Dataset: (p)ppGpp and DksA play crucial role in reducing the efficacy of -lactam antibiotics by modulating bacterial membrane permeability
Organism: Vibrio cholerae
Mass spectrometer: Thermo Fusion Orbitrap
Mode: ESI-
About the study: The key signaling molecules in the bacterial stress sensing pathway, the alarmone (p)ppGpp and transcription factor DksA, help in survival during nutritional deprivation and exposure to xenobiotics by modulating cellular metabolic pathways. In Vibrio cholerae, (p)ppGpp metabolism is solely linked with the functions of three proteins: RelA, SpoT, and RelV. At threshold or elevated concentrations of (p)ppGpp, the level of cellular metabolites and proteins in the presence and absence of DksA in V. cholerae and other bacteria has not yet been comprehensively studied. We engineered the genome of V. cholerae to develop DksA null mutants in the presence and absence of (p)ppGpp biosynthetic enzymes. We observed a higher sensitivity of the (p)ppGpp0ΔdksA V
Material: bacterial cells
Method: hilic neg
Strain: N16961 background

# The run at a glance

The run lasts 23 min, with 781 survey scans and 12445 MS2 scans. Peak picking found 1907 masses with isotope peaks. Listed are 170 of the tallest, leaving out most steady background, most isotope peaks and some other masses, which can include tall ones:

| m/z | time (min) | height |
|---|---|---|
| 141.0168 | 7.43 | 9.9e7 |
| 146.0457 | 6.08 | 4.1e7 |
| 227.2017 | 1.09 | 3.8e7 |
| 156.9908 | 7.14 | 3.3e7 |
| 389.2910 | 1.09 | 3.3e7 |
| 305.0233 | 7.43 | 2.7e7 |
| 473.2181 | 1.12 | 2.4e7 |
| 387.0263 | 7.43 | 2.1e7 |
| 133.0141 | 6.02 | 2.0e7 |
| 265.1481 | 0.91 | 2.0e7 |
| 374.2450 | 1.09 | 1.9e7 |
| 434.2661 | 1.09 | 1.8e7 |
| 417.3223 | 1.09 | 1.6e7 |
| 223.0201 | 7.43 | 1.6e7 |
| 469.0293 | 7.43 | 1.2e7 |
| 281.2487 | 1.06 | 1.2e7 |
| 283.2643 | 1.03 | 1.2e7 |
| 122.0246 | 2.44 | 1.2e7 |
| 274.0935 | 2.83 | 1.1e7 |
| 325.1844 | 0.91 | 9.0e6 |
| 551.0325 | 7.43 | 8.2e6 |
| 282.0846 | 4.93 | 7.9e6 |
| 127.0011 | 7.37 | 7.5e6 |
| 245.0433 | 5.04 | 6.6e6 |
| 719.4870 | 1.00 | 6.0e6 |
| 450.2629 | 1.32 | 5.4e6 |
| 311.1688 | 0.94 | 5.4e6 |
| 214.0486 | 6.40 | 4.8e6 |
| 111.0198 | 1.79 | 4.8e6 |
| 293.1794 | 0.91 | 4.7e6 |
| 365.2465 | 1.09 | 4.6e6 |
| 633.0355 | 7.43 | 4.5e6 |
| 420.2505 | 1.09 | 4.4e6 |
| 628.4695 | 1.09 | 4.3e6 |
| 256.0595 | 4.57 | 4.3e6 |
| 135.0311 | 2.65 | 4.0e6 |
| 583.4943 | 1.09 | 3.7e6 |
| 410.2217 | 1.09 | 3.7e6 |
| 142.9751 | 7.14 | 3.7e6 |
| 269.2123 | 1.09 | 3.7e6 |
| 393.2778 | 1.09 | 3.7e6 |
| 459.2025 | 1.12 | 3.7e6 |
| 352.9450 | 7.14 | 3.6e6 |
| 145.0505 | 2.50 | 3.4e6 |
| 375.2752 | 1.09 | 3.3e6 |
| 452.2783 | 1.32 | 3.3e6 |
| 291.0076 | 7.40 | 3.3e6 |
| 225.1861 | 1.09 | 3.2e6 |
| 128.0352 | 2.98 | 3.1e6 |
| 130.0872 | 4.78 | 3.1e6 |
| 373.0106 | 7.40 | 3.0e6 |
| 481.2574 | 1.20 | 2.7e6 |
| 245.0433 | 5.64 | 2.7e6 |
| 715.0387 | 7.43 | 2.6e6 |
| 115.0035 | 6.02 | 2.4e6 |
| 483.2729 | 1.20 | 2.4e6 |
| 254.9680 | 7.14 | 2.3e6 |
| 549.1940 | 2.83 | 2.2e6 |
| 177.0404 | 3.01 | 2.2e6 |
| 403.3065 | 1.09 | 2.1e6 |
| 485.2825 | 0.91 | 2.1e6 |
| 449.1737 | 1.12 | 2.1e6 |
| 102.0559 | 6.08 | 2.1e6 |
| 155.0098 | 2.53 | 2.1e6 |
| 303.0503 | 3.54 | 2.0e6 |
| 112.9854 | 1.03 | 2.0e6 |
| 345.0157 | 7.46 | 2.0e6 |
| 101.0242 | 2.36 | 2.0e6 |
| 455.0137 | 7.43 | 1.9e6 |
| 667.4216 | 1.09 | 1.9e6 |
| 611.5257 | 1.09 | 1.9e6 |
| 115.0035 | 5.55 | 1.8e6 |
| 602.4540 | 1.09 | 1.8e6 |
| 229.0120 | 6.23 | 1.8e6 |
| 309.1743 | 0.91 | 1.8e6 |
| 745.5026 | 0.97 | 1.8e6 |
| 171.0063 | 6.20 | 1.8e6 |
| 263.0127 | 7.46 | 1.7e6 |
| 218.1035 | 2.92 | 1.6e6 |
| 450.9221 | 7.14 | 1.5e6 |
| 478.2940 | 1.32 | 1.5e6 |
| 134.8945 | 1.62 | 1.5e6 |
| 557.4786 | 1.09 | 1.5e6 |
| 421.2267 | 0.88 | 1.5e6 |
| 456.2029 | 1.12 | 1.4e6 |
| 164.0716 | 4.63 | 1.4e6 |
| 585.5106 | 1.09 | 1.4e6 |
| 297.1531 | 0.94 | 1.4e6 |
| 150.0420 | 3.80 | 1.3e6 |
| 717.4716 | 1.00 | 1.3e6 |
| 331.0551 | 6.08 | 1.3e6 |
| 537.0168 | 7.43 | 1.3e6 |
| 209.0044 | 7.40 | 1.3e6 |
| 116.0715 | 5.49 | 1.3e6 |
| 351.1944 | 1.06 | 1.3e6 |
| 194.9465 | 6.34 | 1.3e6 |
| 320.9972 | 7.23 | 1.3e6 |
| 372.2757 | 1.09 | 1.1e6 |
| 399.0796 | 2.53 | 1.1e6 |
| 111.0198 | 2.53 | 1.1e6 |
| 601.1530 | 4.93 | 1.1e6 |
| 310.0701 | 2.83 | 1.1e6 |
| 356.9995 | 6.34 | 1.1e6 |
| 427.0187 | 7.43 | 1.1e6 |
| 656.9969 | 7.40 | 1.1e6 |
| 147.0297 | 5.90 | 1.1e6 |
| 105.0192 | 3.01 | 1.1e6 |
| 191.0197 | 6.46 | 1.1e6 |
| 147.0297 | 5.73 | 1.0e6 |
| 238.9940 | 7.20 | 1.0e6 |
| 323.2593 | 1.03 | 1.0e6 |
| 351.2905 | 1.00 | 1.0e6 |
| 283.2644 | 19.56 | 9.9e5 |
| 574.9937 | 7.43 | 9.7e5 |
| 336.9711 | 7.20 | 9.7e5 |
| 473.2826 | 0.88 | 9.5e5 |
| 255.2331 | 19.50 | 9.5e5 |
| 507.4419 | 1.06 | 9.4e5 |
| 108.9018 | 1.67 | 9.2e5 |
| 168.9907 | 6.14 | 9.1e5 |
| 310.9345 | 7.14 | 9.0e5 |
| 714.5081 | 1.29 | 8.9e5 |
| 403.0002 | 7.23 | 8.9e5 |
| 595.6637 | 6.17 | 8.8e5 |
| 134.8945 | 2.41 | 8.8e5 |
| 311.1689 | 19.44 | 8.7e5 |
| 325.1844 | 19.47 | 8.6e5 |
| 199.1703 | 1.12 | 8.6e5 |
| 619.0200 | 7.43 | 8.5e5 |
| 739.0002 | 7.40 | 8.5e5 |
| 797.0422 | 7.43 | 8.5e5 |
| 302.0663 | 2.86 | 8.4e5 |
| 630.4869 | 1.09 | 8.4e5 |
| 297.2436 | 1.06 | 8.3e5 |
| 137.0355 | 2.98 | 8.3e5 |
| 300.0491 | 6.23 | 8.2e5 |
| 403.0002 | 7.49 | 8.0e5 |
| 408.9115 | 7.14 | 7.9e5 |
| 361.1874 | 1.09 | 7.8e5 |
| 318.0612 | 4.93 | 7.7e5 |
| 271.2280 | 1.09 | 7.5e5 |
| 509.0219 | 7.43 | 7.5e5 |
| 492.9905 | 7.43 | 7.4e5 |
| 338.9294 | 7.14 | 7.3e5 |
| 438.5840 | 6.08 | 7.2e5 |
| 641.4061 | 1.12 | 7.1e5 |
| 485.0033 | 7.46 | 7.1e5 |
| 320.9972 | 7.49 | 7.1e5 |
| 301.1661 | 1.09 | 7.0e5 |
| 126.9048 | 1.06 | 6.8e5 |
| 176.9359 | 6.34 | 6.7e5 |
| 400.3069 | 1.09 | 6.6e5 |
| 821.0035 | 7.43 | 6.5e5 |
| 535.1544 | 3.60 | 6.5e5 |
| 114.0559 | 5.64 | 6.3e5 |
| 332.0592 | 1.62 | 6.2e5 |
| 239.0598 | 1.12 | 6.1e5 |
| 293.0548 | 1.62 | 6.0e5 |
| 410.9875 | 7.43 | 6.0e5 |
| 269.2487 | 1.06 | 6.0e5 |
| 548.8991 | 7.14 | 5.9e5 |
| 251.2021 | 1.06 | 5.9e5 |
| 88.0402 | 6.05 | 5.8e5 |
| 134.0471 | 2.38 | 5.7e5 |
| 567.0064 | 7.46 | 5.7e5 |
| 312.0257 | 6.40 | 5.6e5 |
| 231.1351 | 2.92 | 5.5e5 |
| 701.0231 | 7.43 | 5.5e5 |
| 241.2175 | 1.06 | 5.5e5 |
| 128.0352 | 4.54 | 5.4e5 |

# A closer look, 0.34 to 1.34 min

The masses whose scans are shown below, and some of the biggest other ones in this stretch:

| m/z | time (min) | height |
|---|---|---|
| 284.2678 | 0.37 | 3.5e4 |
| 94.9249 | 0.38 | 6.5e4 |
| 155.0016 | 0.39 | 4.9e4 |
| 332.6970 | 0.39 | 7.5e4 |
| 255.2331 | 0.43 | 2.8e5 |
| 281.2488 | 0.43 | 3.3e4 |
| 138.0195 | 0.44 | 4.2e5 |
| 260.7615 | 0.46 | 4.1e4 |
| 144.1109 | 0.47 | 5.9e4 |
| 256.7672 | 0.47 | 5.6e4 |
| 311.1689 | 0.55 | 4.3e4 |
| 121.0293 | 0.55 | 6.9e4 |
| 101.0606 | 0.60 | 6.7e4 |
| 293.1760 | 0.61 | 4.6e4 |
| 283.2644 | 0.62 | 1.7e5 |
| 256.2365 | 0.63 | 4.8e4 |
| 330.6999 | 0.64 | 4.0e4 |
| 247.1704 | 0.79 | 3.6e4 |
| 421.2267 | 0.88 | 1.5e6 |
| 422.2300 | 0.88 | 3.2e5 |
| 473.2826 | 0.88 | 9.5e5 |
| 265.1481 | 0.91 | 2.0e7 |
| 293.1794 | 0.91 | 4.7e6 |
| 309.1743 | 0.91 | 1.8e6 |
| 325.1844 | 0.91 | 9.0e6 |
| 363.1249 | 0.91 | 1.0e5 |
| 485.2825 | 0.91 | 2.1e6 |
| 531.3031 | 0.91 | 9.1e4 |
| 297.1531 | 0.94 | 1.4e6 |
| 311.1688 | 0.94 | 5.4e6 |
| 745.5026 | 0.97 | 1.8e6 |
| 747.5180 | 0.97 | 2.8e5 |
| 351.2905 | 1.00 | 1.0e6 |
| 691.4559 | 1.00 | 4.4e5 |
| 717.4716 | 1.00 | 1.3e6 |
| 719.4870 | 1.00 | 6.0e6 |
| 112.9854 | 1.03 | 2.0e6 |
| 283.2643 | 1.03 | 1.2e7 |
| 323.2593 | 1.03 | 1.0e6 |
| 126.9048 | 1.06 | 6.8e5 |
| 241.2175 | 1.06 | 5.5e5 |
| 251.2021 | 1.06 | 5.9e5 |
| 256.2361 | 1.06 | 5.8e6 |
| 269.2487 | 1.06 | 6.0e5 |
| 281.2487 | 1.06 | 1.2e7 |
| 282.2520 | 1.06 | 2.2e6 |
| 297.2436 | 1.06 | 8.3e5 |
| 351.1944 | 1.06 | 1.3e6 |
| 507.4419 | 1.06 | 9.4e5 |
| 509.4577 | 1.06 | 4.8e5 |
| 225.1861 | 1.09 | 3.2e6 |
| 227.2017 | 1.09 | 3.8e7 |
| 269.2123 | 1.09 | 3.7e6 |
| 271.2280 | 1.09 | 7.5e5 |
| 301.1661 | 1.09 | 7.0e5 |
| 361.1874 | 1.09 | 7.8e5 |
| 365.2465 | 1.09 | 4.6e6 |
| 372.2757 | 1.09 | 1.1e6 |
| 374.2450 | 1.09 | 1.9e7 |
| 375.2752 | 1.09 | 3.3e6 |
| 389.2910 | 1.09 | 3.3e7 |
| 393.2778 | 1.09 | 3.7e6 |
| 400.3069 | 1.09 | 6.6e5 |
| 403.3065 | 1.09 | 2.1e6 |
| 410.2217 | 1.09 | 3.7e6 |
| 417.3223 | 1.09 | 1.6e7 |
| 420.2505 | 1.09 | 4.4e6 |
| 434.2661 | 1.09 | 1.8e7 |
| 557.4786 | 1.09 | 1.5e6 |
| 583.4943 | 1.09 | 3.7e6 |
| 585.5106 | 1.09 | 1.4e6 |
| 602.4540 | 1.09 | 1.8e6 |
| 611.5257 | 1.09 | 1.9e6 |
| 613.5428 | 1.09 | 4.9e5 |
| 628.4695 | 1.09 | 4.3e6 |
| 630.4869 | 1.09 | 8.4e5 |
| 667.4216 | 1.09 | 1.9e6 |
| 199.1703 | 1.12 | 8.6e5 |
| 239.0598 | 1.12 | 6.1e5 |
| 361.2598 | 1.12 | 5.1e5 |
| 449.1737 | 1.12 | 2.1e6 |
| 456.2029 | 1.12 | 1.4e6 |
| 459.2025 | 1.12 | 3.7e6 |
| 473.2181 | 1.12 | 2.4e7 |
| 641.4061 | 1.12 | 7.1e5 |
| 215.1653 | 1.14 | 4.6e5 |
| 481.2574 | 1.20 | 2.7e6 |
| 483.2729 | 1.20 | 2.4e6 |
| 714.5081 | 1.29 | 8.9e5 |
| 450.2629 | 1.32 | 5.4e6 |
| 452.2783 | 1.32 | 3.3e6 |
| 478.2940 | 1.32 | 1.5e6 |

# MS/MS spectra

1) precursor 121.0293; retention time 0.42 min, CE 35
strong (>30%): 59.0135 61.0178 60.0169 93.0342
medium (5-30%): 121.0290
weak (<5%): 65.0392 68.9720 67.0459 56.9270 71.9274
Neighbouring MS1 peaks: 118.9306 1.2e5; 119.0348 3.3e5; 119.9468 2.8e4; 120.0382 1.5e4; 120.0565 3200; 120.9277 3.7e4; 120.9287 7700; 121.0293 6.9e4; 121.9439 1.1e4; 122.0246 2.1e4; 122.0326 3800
Likely formula C7H6O2 ([M-H]-, ion C7H5O2-).

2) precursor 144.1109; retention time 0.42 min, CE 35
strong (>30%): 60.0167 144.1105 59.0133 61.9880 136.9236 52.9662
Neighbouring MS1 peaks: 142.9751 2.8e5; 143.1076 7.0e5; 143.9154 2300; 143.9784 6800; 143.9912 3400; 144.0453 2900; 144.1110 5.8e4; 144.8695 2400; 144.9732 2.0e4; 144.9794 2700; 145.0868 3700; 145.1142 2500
Ion formula C8H15O2-; adduct and structure open. The selected precursor is its M+1 isotope peak.

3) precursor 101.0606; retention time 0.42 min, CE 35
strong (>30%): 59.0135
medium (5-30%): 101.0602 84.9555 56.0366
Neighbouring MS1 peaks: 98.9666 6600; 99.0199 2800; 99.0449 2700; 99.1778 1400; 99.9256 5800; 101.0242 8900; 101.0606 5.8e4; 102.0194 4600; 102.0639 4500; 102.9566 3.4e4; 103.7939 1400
Likely formula C5H10O2 ([M-H]-, ion C5H9O2-).
Annotated peaks:
- m/z 59.0135 C2H3O2- (C3H6 lost)
- m/z 101.0602 C5H9O2- (precursor)

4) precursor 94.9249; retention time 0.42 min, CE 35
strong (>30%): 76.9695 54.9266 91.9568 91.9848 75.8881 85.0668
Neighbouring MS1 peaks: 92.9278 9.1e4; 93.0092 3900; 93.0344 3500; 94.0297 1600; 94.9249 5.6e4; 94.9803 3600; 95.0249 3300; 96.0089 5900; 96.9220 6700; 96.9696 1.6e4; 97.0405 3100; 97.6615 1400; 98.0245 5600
Likely inorganic or metal-containing ion.

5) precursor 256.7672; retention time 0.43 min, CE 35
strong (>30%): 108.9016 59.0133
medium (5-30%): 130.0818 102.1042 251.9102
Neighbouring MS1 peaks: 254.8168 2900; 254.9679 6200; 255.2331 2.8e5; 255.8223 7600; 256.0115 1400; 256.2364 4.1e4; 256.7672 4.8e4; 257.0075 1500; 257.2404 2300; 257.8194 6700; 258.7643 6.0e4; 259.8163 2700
Likely inorganic or metal-containing ion. This scan alone may not settle the call.

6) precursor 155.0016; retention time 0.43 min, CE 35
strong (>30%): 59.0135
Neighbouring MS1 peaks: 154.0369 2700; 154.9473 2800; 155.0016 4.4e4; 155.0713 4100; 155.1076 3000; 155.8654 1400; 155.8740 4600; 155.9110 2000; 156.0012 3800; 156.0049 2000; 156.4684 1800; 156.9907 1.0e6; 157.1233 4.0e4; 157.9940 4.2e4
Tentative composition C3H7O5S-. This spectrum alone may not be enough to confirm it.
Candidates for C3H8O5S [M-H]-, with the chance of each:
- LLQ, O=S(=O)(O)CC(O)CO, p=0.45
- 2,2-dihydroxypropane-1-sulfonic acid, CC(O)(O)CS(=O)(=O)O, p=0.03
- something else, p=0.52
Annotated peaks:
- m/z 59.0135 C2H3O2- (CH4O3S lost)

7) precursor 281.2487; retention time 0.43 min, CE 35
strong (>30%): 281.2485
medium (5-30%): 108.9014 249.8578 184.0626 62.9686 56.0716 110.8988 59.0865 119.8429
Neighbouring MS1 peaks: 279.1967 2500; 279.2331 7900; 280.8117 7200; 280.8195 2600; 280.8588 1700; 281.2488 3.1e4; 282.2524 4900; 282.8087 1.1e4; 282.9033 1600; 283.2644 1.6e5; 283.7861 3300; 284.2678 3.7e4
Ion formula C18H33O2-; adduct and structure open.

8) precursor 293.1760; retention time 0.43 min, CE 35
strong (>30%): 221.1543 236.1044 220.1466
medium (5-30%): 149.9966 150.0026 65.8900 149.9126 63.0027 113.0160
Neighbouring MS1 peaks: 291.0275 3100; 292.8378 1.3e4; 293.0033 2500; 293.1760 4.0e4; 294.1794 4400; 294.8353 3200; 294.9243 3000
Ion formula C17H25O4-; adduct and structure open. This scan alone may not settle the call.
Annotated peaks:
- m/z 220.1466 C14H20O2-•
- m/z 221.1543 C14H21O2- (C3H4O2 lost)
- m/z 236.1044 C13H16O4-•

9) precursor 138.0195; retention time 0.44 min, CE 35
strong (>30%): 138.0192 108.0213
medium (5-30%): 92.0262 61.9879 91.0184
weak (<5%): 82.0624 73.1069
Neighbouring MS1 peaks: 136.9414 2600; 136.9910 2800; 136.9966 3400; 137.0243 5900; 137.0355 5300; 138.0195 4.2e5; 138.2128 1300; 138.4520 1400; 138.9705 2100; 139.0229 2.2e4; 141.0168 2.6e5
Ion formula C6H4NO3-; adduct and structure open.

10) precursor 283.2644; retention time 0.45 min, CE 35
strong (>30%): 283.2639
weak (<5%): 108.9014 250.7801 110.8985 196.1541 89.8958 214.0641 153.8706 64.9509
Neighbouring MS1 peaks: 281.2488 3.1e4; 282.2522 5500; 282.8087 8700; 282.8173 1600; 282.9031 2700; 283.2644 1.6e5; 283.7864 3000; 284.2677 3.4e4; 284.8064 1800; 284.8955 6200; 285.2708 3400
Tentative composition C18H35O2-.

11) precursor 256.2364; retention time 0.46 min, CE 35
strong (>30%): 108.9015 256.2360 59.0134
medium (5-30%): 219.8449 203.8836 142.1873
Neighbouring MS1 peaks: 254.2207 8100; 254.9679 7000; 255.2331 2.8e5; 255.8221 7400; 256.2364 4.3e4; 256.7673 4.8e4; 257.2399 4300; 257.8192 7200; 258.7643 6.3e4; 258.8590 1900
Ion formula C16H31O2-; adduct and structure open. The selected precursor is its M+1 isotope peak. The spectrum may be mixed.

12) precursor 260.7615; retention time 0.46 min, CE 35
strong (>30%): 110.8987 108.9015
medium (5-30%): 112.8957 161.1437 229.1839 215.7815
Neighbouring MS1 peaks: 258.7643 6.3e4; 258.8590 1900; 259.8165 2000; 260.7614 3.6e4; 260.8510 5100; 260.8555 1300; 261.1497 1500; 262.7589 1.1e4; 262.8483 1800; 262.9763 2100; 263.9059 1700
Likely inorganic or metal-containing ion. This scan alone may not settle the call.

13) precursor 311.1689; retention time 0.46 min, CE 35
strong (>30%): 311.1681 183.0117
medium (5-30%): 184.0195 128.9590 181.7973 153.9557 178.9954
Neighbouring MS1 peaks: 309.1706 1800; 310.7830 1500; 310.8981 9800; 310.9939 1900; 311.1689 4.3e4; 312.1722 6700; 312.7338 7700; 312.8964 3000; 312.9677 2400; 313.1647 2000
Tentative composition C17H27O3S-.
Annotated peaks:
- m/z 183.0117 C8H7O3S-
- m/z 184.0195 C8H8O3S-•
- m/z 311.1681 C17H27O3S- (precursor)

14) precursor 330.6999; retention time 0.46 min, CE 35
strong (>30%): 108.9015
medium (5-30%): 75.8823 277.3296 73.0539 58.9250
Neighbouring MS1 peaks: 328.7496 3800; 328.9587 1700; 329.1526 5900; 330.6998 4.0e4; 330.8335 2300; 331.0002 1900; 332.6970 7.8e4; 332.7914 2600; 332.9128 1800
Likely inorganic or metal-containing ion.

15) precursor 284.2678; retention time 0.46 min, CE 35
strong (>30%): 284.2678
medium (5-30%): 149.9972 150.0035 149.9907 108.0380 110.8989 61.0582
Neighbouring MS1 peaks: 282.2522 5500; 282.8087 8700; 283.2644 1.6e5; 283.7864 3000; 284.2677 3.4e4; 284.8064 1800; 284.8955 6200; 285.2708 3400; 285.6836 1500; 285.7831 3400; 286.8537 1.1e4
Tentative composition C18H35O2-. The selected precursor is its M+1 isotope peak.

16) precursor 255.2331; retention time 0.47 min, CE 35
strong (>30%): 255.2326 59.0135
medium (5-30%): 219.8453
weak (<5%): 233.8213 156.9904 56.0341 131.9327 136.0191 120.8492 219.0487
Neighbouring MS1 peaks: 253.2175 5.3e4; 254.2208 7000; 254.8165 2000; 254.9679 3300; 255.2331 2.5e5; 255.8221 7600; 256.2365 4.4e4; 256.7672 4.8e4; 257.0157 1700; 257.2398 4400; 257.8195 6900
Likely formula C16H32O2 ([M-H]-, ion C16H31O2-). This scan alone may not settle the call.
Candidates for C16H32O2 [M-H]-, with the chance of each:
- Tetradecyl acetate, CCCCCCCCCCCCCCOC(C)=O, p=0.11
- tetradecan-2-yl acetate, CCCCCCCCCCCCC(C)OC(C)=O, p=0.04
- something else, p=0.85
Annotated peaks:
- m/z 59.0135 C2H3O2-
- m/z 255.2326 C16H31O2- (precursor)

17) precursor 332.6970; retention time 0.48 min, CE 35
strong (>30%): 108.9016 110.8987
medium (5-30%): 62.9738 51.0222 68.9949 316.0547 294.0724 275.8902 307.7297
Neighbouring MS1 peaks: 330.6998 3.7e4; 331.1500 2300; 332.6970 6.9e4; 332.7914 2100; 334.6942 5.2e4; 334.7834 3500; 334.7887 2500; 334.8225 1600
Likely inorganic or metal-containing ion.

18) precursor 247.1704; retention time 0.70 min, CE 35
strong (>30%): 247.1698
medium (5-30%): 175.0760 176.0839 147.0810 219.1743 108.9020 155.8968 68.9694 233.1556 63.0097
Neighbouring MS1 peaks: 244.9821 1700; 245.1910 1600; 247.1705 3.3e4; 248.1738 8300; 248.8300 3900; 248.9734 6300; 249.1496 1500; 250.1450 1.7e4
Ion formula C16H23O2-; adduct and structure open.
Candidates for C16H24O2 [M-H]-, with the chance of each:
- Cc1cc(C(C)(C)CC(C)(C)C)cc(C=O)c1O, p=0.23
- Cc1cc(C=O)c(O)c(C(C)(C)CC(C)(C)C)c1, p=0.10
- something else, p=0.67
Annotated peaks:
- m/z 147.0810 C10H11O-
- m/z 175.0760 C11H11O2- (C5H12 lost)
- m/z 176.0839 C11H12O2-•
- m/z 219.1743 C15H23O- (CO lost)
- m/z 247.1698 C16H23O2- (precursor)

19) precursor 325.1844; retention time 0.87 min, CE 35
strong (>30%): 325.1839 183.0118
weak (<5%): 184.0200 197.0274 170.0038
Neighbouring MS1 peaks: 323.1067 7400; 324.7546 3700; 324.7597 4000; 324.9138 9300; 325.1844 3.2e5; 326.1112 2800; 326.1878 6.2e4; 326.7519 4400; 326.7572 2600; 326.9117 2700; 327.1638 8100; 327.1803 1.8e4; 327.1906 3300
Ion formula C18H29O3S-; adduct and structure open. Likely class: Benzene and substituted derivatives.
Annotated peaks:
- m/z 183.0118 C8H7O3S-
- m/z 197.0274 C9H9O3S-
- m/z 325.1839 C18H29O3S- (precursor)

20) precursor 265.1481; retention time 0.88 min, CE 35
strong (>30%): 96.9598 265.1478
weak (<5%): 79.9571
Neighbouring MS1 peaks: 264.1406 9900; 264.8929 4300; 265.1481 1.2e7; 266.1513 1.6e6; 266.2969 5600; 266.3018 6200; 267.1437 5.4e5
[M-H]- of C12H26O4S: Dodecyl sulfate, CCCCCCCCCCCCOS(=O)(=O)O, or an isomer much like it. Likely class: Organic sulfuric acids and derivatives.
Annotated peaks:
- m/z 96.9598 HO4S-
- m/z 265.1478 C12H25O4S- (precursor)

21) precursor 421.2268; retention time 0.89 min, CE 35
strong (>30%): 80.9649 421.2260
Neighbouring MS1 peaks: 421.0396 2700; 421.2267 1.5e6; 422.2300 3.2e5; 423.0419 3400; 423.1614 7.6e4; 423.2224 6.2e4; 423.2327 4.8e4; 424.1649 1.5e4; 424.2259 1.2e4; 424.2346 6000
Likely formula C20H38O7S ([M-H]-, ion C20H37O7S-). Likely class: Fatty Acyls.
Annotated peaks:
- m/z 80.9649 HO3S-
- m/z 421.2260 C20H37O7S- (precursor)

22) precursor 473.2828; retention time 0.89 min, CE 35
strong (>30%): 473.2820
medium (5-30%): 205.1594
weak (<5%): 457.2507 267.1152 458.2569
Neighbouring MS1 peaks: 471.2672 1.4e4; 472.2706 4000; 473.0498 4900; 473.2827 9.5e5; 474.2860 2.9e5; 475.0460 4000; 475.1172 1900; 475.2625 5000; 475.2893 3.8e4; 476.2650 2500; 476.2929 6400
Likely formula C28H43O4P ([M-H]-, ion C28H42O4P-).
Candidates for C28H43O4P [M-H]-, with the chance of each:
- bis(2,4-ditert-butylphenyl) hydrogen phosphate, CC(C)(C)c1ccc(OP(=O)(O)Oc2ccc(C(C)(C)C)cc2C(C)(C)C)c(C(C)(C)C)c1, p=0.44
- bis(3,5-ditert-butyl-4-hydroxyphenyl)phosphinic acid, CC(C)(C)c1cc(P(=O)(O)c2cc(C(C)(C)C)c(O)c(C(C)(C)C)c2)cc(C(C)(C)C)c1O, p=0.11
- bis(3,5-ditert-butylphenyl) hydrogen phosphate, CC(C)(C)c1cc(OP(=O)(O)Oc2cc(C(C)(C)C)cc(C(C)(C)C)c2)cc(C(C)(C)C)c1, p=0.04
- something else, p=0.41
Annotated peaks:
- m/z 205.1594 C14H21O-
- m/z 267.1152 C14H20O3P-
- m/z 457.2507 C27H38O4P- (CH4 lost)
- m/z 473.2820 C28H42O4P- (precursor)

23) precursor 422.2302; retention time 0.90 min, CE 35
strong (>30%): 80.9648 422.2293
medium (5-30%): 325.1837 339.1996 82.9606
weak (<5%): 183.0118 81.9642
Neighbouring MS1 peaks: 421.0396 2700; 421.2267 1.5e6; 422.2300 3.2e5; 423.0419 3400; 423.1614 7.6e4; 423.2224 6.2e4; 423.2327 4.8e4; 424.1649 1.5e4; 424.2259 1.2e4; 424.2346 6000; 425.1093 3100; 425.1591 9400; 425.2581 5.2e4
Likely formula C20H38O7S ([M-H]-, ion C20H37O7S-). Likely class: Fatty Acyls. The selected precursor is its M+1 isotope peak.

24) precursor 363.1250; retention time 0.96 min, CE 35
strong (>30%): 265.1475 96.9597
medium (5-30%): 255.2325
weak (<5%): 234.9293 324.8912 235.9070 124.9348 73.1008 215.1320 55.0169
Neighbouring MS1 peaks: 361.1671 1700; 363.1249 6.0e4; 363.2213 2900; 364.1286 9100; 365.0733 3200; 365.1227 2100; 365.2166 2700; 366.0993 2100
Tentative composition C12H28O8PS-.
Annotated peaks:
- m/z 96.9597 HO4S-
- m/z 265.1475 C12H25O4S- (H3PO4 lost)

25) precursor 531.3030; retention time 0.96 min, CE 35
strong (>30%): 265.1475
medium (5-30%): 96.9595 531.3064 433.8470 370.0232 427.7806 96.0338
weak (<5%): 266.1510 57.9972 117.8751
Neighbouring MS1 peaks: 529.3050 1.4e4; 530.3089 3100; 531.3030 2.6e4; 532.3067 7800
Comes out with scan 20, and together they fit one molecule, C12H26O4S, as [M-H]- there and [2M-H]- here. That would make the ion C24H51O8S2-.
Annotated peaks:
- m/z 96.9595 HO4S-
- m/z 265.1475 C12H25O4S-
- m/z 531.3064 C24H51O8S2- (precursor)

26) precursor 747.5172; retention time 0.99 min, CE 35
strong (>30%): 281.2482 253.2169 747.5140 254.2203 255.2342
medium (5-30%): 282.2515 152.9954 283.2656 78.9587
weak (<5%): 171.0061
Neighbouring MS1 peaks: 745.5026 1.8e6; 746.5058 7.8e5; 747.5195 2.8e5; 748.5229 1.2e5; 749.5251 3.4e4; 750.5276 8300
Likely formula C40H77O10P ([M-H]-, ion C40H76O10P-). Likely class: Glycerophospholipids.
Annotated peaks:
- m/z 78.9587 O3P-
- m/z 152.9954 C3H6O5P-
- m/z 171.0061 C3H8O6P-
- m/z 253.2169 C16H29O2-
- m/z 281.2482 C18H33O2-
- m/z 747.5140 C40H76O10P- (precursor)

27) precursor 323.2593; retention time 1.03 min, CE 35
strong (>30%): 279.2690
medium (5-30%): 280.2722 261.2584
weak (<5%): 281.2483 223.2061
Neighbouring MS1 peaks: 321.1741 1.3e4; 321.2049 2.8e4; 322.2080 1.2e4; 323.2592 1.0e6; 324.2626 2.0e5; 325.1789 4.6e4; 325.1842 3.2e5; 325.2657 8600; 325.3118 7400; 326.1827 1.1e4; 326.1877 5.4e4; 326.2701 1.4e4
Likely formula C20H36O3 ([M-H]-, ion C20H35O3-).
Annotated peaks:
- m/z 261.2584 C19H33- (CH2O3 lost)
- m/z 279.2690 C19H35O- (CO2 lost)

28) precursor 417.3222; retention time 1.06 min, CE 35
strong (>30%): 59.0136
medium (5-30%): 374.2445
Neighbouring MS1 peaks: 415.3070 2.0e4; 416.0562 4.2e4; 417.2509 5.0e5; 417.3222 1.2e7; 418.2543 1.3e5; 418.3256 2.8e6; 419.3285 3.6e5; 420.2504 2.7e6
Ion formula C23H45O6-; adduct and structure open.
Annotated peaks:
- m/z 59.0136 C2H3O2-

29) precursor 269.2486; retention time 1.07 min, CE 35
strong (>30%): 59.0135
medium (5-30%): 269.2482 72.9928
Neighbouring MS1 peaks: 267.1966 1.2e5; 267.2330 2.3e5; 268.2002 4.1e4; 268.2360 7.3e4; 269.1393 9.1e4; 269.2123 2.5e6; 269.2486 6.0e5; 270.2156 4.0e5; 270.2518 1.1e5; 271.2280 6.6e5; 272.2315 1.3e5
Ion formula C17H33O2-; adduct and structure open.
Annotated peaks:
- m/z 59.0135 C2H3O2-
- m/z 269.2482 C17H33O2- (precursor)

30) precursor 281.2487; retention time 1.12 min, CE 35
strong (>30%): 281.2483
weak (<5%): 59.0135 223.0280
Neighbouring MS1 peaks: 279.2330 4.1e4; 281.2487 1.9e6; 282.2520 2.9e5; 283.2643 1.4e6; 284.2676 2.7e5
Tentative composition C18H33O2-. May be an in-source fragment.
Annotated peaks:
- m/z 59.0135 C2H3O2-
- m/z 281.2483 C18H33O2- (precursor)

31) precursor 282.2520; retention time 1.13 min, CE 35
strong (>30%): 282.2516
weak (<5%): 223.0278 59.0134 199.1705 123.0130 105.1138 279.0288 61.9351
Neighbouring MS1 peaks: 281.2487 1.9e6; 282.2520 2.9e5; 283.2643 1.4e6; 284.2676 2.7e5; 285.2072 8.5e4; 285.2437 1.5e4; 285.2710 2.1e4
Tentative composition C18H33O2-. The selected precursor is its M+1 isotope peak.

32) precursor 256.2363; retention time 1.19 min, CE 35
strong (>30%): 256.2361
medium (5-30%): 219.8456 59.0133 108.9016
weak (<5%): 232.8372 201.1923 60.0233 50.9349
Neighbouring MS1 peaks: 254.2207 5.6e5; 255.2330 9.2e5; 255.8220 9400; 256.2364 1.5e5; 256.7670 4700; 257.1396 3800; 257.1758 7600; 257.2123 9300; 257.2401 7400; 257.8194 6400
Ion formula C16H31O2-; adduct and structure open. The selected precursor is its M+1 isotope peak.

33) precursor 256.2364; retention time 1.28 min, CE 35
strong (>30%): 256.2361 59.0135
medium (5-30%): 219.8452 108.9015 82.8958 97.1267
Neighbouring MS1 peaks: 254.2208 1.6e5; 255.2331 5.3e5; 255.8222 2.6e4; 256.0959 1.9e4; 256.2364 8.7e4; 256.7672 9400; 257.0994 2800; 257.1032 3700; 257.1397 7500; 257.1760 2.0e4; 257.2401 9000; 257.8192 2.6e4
Likely formula C16H32O2 ([M-H]-, ion C16H31O2-). The selected precursor is its M+1 isotope peak.

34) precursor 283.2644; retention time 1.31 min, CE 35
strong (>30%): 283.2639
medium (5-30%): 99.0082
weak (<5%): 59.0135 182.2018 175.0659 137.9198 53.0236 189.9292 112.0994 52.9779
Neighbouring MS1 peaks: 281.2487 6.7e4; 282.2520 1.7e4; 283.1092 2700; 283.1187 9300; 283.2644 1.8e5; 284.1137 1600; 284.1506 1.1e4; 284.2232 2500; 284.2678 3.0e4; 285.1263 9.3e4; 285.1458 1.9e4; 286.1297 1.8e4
Ion formula C18H35O2-; adduct and structure open.

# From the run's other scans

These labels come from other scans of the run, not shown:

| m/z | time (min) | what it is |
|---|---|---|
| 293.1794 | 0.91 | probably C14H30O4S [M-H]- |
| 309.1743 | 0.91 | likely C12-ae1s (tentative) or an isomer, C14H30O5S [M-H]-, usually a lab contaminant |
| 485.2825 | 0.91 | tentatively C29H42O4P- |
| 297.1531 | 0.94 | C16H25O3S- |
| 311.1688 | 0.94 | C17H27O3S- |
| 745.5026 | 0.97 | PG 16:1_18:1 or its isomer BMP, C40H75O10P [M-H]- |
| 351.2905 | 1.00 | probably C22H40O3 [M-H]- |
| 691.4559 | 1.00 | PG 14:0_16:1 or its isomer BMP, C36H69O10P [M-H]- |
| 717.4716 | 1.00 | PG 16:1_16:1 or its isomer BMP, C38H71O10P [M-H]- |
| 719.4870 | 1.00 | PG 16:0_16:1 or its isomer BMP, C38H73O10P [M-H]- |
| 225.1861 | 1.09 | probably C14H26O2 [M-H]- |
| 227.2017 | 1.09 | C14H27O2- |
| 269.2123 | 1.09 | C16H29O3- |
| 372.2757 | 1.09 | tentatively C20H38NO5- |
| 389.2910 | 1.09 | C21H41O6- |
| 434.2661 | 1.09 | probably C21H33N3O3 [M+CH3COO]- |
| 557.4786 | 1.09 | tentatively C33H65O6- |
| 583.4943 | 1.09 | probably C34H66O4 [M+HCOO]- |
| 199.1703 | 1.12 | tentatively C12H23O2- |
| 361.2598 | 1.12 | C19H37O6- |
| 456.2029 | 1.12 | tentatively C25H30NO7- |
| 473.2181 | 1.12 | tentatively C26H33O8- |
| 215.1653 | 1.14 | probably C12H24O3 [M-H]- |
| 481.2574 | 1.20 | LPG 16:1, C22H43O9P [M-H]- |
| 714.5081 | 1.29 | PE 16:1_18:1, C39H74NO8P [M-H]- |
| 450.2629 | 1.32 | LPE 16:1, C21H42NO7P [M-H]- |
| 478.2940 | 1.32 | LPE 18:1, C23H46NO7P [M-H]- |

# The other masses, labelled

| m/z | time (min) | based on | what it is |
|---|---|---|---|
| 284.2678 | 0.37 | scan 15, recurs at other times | perhaps an isotope peak of C18H35O2- (perhaps background, or a peak's tail) |
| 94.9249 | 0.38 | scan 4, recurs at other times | probably an inorganic or metal-containing ion (perhaps background, or a peak's tail) |
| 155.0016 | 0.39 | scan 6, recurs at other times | tentatively C3H7O5S- (perhaps background, or a peak's tail) |
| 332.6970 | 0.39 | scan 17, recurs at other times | probably an inorganic or metal-containing ion (perhaps background, or a peak's tail) |
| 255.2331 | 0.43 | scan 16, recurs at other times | probably C16H32O2 [M-H]- (perhaps background, or a peak's tail) |
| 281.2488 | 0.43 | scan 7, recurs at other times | probably C18H33O2- (perhaps background, or a peak's tail) |
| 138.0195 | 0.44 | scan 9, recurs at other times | probably C6H4NO3- (perhaps background, or a peak's tail) |
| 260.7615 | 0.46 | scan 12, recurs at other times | probably an inorganic or metal-containing ion (perhaps background, or a peak's tail) |
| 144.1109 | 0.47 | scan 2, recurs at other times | perhaps an isotope peak of C8H15O2- (perhaps background, or a peak's tail) |
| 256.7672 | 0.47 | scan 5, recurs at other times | probably an inorganic or metal-containing ion (perhaps background, or a peak's tail) |
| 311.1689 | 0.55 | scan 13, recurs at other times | tentatively C17H27O3S- (perhaps background, or a peak's tail) |
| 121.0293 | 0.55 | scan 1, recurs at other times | probably C7H6O2 [M-H]- (perhaps background, or a peak's tail) |
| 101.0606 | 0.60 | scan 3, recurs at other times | probably C5H10O2 [M-H]- (perhaps background, or a peak's tail) |
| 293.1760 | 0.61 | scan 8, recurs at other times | probably C17H25O4- (perhaps background, or a peak's tail) |
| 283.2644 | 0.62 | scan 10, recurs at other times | tentatively C18H35O2- (perhaps background, or a peak's tail) |
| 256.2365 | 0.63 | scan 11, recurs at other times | perhaps an isotope peak of C16H31O2- (perhaps background, or a peak's tail) |
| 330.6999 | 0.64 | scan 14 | probably an inorganic or metal-containing ion |
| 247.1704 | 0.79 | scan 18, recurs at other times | C16H23O2- (perhaps background, or a peak's tail) |
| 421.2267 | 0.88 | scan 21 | probably C20H38O7S [M-H]- |
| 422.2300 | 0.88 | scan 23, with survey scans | probably an isotope peak of 421.2267 |
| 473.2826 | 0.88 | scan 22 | probably C28H43O4P [M-H]- |
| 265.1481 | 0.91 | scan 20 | Dodecyl sulfate or an isomer, C12H26O4S [M-H]-, usually a lab contaminant |
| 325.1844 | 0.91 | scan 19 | C18H29O3S- |
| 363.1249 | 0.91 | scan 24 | tentatively C12H28O8PS- |
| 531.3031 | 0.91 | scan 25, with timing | probably [2M-H]- of the molecule that gives 265.1481 (Dodecyl sulfate or an isomer), usually a lab contaminant |
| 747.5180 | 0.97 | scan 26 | probably C40H77O10P [M-H]- |
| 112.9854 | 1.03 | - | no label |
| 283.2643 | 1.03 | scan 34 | probably C18H35O2- |
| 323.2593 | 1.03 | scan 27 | probably C20H36O3 [M-H]- |
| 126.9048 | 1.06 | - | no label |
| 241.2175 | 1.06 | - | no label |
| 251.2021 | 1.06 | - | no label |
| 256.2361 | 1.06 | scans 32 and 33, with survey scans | probably an isotope peak of 255.2328 |
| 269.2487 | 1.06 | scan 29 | C17H33O2- |
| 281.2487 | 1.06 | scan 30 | tentatively C18H33O2- |
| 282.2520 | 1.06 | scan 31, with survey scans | probably an isotope peak of 281.2487 |
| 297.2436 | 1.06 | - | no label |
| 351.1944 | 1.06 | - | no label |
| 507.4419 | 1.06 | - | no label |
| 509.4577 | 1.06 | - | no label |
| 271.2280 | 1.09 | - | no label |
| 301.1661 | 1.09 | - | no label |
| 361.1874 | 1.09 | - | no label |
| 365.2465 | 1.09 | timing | probably [M+Cl]- of the molecule that gives 389.2910 (C19H38O4) |
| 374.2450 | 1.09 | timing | probably [M-H]- of the molecule that gives 434.2661 (C21H33N3O3) |
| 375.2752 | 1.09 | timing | probably [M+HCOO]- of the molecule that gives 389.2910 (C19H38O4) |
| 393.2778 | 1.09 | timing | probably [M+Cl]- of the molecule that gives 417.3223 (C21H42O4) |
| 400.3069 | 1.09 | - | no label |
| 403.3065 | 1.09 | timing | probably [M+HCOO]- of the molecule that gives 417.3223 (C21H42O4) |
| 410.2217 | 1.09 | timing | probably [M+Cl]- of the molecule that gives 434.2661 (C21H33N3O3) |
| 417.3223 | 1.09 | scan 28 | C23H45O6-, which with 403.3065 and 393.2778 fits [M+CH3COO]- of C21H42O4 |
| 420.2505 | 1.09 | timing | probably [M+HCOO]- of the molecule that gives 434.2661 (C21H33N3O3) |
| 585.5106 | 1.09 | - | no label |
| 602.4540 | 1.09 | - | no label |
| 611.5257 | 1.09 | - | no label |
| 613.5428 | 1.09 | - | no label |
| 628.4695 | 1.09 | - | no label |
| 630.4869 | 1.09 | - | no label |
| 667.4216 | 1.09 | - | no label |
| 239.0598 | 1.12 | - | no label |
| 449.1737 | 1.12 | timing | probably [M+Cl]- of the molecule that gives 473.2181 (tentatively C24H30O6) |
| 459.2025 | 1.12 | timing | probably [M+HCOO]- of the molecule that gives 473.2181 (tentatively C24H30O6) |
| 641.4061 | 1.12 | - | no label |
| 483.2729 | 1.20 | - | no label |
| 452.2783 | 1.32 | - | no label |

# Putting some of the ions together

- At 0.91 min, 2 masses probably come from one molecule, Dodecyl sulfate or an isomer (C12H26O4S), usually a lab contaminant: 265.1481 [M-H]- and 531.3031 [2M-H]-.
- At 1.09 min, 4 masses probably come from one molecule, C21H33N3O3: 434.2661 [M+CH3COO]-, 374.2450 [M-H]-, 420.2505 [M+HCOO]- and 410.2217 [M+Cl]-.
- At 1.09 min, 3 masses probably come from one molecule, C21H42O4: 417.3223 [M+CH3COO]-, 403.3065 [M+HCOO]- and 393.2778 [M+Cl]-.
- At 1.09 min, 3 masses probably come from one molecule, C19H38O4: 389.2910 [M+CH3COO]-, 375.2752 [M+HCOO]- and 365.2465 [M+Cl]-.
- At 1.12 min, 3 masses probably come from one molecule, C24H30O6: 473.2181 [M+CH3COO]-, 459.2025 [M+HCOO]- and 449.1737 [M+Cl]-.